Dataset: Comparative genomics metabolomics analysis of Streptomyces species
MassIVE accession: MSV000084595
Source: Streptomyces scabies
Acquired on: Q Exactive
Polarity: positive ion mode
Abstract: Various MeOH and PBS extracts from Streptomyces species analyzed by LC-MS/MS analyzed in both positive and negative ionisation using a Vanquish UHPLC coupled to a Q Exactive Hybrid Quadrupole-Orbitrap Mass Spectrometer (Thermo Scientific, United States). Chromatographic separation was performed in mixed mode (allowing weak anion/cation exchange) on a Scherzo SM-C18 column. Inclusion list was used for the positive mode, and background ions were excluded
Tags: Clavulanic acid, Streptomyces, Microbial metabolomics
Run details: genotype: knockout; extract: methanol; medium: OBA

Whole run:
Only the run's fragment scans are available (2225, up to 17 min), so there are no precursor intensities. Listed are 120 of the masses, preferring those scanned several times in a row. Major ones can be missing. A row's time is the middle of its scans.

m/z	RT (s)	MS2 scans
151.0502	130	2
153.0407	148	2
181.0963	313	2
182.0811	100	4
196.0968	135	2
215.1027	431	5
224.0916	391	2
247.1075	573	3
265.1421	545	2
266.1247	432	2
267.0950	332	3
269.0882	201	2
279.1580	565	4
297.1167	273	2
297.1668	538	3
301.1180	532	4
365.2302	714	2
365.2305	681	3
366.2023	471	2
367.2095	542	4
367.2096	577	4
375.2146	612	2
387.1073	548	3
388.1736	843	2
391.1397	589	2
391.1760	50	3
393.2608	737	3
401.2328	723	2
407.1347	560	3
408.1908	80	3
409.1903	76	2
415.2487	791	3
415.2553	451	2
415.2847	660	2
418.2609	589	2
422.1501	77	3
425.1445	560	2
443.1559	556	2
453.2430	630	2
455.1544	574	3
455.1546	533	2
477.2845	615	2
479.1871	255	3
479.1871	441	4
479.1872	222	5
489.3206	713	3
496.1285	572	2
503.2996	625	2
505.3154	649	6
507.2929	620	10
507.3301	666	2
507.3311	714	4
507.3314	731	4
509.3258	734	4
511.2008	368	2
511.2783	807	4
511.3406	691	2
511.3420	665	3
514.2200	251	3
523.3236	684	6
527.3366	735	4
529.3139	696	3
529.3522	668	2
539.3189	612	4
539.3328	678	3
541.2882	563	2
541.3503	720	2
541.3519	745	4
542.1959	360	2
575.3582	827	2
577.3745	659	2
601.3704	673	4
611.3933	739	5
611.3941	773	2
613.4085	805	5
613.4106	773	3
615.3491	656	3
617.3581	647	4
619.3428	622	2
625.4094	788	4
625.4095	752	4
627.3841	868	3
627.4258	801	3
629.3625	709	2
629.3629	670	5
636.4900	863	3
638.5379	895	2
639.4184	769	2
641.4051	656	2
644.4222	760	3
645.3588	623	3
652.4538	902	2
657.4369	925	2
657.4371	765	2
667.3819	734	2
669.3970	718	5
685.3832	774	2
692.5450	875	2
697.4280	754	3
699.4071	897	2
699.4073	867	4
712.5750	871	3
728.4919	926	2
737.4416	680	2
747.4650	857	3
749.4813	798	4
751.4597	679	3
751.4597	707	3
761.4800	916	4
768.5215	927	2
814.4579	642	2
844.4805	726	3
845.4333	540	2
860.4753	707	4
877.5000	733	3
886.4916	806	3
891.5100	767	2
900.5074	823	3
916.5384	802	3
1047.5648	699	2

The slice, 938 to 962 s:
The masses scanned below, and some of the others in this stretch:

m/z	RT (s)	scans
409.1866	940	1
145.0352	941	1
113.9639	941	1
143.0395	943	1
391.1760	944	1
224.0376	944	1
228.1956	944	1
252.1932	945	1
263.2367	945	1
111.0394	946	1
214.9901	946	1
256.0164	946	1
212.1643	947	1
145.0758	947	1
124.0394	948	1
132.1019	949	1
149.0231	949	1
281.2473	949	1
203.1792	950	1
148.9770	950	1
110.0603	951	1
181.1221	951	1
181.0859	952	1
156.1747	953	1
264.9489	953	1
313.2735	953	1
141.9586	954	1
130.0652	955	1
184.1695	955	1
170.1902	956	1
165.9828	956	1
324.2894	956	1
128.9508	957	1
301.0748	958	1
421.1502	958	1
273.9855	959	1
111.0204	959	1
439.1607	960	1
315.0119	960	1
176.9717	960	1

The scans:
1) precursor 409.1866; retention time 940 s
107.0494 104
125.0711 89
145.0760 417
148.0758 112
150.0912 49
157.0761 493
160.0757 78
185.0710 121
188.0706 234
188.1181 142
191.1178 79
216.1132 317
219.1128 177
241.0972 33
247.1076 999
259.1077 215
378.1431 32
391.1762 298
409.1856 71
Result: Likely formula C22H24N4O4 ([M+H]+, ion C22H25N4O4+). Estimated probability 0.99.
Possible structures for C22H24N4O4 [M+H]+ (probability): CN1C(=O)C(O)(Cc2ccc(O)cc2)N(C)C(=O)C1Cc1c[nH]c2cccc(N)c12 (in silico) 0.09; CN1C(=O)C(O)(Cc2cccc(O)c2)N(C)C(=O)C1Cc1c[nH]c2cccc(N)c12 (in silico) 0.03; other 0.88

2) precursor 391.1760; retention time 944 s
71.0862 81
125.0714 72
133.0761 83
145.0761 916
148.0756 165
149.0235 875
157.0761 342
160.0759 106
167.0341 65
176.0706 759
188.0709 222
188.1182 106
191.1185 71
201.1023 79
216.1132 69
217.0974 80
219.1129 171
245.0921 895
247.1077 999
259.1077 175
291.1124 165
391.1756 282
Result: Elutes with scan 1, and the two masses fit one molecule, C22H24N4O4, as [M+H]+ there and [M+H-H2O]+ here. The ion is then C22H23N4O3+.

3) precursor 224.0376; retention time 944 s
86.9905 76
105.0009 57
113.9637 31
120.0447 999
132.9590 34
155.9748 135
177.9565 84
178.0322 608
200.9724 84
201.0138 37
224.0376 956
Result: Dihydroaeruginoic acid, C10H9NO3S, [M+H]+, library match (level 2). SMILES O=C(O)C1CSC(c2ccccc2O)=N1

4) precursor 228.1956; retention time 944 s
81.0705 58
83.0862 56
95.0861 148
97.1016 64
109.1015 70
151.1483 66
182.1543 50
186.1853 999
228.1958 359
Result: Likely formula C13H25NO2 ([M+H]+, ion C13H26NO2+). Estimated probability 0.95.
Possible structures for C13H25NO2 [M+H]+ (probability): N-(9-methyl-8-oxodecyl)acetamide, CC(=O)NCCCCCCCC(=O)C(C)C 0.14; N-(10-oxoundecyl)acetamide, CC(=O)CCCCCCCCCNC(C)=O 0.13; CCCC(O)CC1CCCC(CC(C)=O)N1 0.12; N-(8-oxoundecyl)acetamide, CCCC(=O)CCCCCCCNC(C)=O 0.04; other 0.57

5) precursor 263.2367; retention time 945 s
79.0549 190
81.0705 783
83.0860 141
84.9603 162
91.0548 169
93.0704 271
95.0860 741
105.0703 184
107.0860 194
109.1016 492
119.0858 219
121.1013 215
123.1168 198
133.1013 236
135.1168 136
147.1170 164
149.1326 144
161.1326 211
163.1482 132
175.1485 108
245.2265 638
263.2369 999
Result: Assigned ions: 245.2265 C18H29+, 95.0860 C7H11+, 81.0705 C6H9+. Composition C18H31O+; not identified further. Estimated probability 1.00.

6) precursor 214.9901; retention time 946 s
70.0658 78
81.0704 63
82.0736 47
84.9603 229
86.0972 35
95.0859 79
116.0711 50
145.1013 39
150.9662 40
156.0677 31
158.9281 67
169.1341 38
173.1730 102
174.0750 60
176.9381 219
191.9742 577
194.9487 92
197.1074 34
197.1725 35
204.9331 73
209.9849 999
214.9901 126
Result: Reads as inorganic or metal-containing ion. Estimated probability 0.80.

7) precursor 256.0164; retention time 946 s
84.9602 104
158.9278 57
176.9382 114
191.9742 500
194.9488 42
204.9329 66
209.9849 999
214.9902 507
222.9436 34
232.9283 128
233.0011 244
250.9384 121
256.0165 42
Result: Reads as inorganic or metal-containing ion. Estimated probability 0.80.

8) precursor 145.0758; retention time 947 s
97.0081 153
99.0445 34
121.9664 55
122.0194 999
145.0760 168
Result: Tentative composition C9H9N2+. Possibly formed in the source. Much of the strong signal is not assigned to this ion.

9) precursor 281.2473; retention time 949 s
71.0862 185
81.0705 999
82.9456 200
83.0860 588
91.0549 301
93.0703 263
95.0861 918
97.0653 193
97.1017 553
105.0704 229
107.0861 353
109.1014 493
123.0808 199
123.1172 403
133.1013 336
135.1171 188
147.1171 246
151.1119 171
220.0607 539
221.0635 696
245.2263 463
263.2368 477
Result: Composition C18H33O2+; not identified further. Estimated probability 1.00.

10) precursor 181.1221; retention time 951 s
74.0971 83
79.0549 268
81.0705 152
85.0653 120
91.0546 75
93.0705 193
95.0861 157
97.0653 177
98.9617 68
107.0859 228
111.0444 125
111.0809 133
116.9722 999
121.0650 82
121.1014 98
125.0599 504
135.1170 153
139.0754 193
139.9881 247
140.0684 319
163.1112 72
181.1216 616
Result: Precursor loses C3H6 to 139.0754, CH2O2 to 135.1170, C4H8 to 125.0599. Fragment formulas: 125.0599 C7H9O2+, 79.0549 C6H7+. Likely formula C11H16O2 ([M+H]+, ion C11H17O2+). Estimated probability 0.90.

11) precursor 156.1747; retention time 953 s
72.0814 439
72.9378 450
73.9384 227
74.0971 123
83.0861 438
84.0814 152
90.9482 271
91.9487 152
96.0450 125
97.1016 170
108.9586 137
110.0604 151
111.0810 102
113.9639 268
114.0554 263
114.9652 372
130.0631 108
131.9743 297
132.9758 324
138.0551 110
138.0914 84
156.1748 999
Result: Precursor loses C3H9N to 97.1016. Assigned product ions: 97.1016 C7H13+, 84.0814 C5H10N+, 83.0861 C6H11+, 72.0814 C4H10N+. Composition C10H22N+; not identified further.

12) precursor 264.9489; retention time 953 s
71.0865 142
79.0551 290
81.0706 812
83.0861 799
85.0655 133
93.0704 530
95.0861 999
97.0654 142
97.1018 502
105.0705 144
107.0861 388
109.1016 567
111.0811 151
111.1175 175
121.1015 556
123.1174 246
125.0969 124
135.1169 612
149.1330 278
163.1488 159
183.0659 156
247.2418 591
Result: Formula: undetermined. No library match.

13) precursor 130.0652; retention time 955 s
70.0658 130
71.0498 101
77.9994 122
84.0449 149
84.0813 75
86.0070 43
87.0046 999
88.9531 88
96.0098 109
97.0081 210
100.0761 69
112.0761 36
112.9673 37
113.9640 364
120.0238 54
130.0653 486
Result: Tentative composition C9H8N+. This spectrum alone may not be enough to confirm it. Much of the strong signal is not assigned to this ion.

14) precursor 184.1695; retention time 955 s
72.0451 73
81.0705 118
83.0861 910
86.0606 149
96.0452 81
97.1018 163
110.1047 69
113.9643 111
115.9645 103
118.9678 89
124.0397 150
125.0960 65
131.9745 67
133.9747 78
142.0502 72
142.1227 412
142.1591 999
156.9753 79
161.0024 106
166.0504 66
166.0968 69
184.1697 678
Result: Precursor loses C2H2O to 142.1591, C3H6 to 142.1227. Assigned ions: 142.1591 C9H20N+, 142.1227 C8H16NO+, 97.1018 C7H13+, 86.0606 C4H8NO+, 83.0861 C6H11+, 81.0705 C6H9+. Likely formula C11H21NO ([M+H]+, ion C11H22NO+). Estimated probability 0.87.
Possible structures for C11H21NO [M+H]+ (probability): N-non-8-enylacetamide, C=CCCCCCCCNC(C)=O 0.18; other 0.82

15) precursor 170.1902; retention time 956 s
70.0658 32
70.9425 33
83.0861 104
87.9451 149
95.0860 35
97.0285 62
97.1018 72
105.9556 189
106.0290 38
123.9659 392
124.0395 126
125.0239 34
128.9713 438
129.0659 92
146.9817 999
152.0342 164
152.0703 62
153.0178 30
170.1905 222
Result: Tentative composition C11H24N+. Much of the strong signal is not assigned to this ion.

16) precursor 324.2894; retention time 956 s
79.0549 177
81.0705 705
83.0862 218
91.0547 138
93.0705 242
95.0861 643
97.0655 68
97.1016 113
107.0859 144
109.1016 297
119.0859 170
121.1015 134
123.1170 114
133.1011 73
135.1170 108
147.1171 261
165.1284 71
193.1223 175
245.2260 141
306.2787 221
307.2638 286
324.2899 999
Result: Precursor loses NH3 to 307.2638, H2O to 306.2787. Likely formula C20H37NO2 ([M+H]+, ion C20H38NO2+). Estimated probability 0.95.

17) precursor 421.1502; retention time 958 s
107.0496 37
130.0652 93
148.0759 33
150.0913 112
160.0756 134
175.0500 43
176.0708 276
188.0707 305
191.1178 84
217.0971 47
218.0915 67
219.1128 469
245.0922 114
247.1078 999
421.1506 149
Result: Composition C22H21N4O5+; not identified further. Estimated probability 0.98.

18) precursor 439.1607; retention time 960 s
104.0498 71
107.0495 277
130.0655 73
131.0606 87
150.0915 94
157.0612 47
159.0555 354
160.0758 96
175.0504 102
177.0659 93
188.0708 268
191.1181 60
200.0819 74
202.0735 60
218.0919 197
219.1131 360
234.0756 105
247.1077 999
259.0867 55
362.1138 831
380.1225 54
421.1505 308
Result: Precursor loses H2O to 421.1505. [M+H]+ of C22H22N4O6; a weak lead is O-thaxtomin A, CN1C(=O)C(O)(Cc2ccccc2O)N(C)C(=O)C1Cc1c[nH]c2cccc([N+](=O)[O-])c12 or something close to it. Estimated probability 0.51.

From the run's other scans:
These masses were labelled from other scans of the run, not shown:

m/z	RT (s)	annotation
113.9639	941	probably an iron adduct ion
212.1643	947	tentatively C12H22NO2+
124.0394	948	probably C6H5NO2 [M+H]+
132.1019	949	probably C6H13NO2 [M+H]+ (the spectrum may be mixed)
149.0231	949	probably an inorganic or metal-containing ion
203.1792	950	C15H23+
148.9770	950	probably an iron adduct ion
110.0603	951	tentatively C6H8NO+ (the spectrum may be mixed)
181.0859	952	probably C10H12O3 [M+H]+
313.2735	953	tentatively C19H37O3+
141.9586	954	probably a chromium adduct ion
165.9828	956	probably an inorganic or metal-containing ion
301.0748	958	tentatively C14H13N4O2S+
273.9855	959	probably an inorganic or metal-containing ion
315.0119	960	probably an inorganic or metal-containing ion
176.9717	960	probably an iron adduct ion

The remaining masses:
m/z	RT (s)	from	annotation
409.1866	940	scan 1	probably C22H24N4O4 [M+H]+
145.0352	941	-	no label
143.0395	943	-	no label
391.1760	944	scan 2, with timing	probably [M+H-H2O]+ of the molecule that gives 409.1866 (C22H24N4O4)
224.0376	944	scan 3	putatively Dihydroaeruginoic acid, C10H9NO3S [M+H]+
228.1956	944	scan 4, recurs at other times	probably C13H25NO2 [M+H]+ (perhaps background, or a peak's tail)
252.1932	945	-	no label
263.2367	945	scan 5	C18H31O+
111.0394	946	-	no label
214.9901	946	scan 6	probably an inorganic or metal-containing ion
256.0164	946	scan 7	probably an inorganic or metal-containing ion
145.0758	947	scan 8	tentatively C9H9N2+ (the spectrum may be mixed)
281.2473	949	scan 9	C18H33O2+
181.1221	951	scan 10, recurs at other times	probably C11H16O2 [M+H]+ (perhaps background, or a peak's tail)
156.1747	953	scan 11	probably C10H22N+
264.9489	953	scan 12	no label
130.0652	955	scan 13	tentatively C9H8N+ (the spectrum may be mixed)
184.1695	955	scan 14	probably C11H21NO [M+H]+
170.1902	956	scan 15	tentatively C11H24N+ (the spectrum may be mixed)
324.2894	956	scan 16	probably C20H37NO2 [M+H]+
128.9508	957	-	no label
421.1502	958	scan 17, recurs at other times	C22H21N4O5+ (perhaps background, or a peak's tail)
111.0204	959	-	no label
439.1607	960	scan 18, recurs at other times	tentatively O-thaxtomin A or an isomer, C22H22N4O6 [M+H]+ (perhaps background, or a peak's tail)

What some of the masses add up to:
- At 940 s, 2 masses probably come from one molecule, C22H24N4O4: 409.1866 [M+H]+ and 391.1760 [M+H-H2O]+.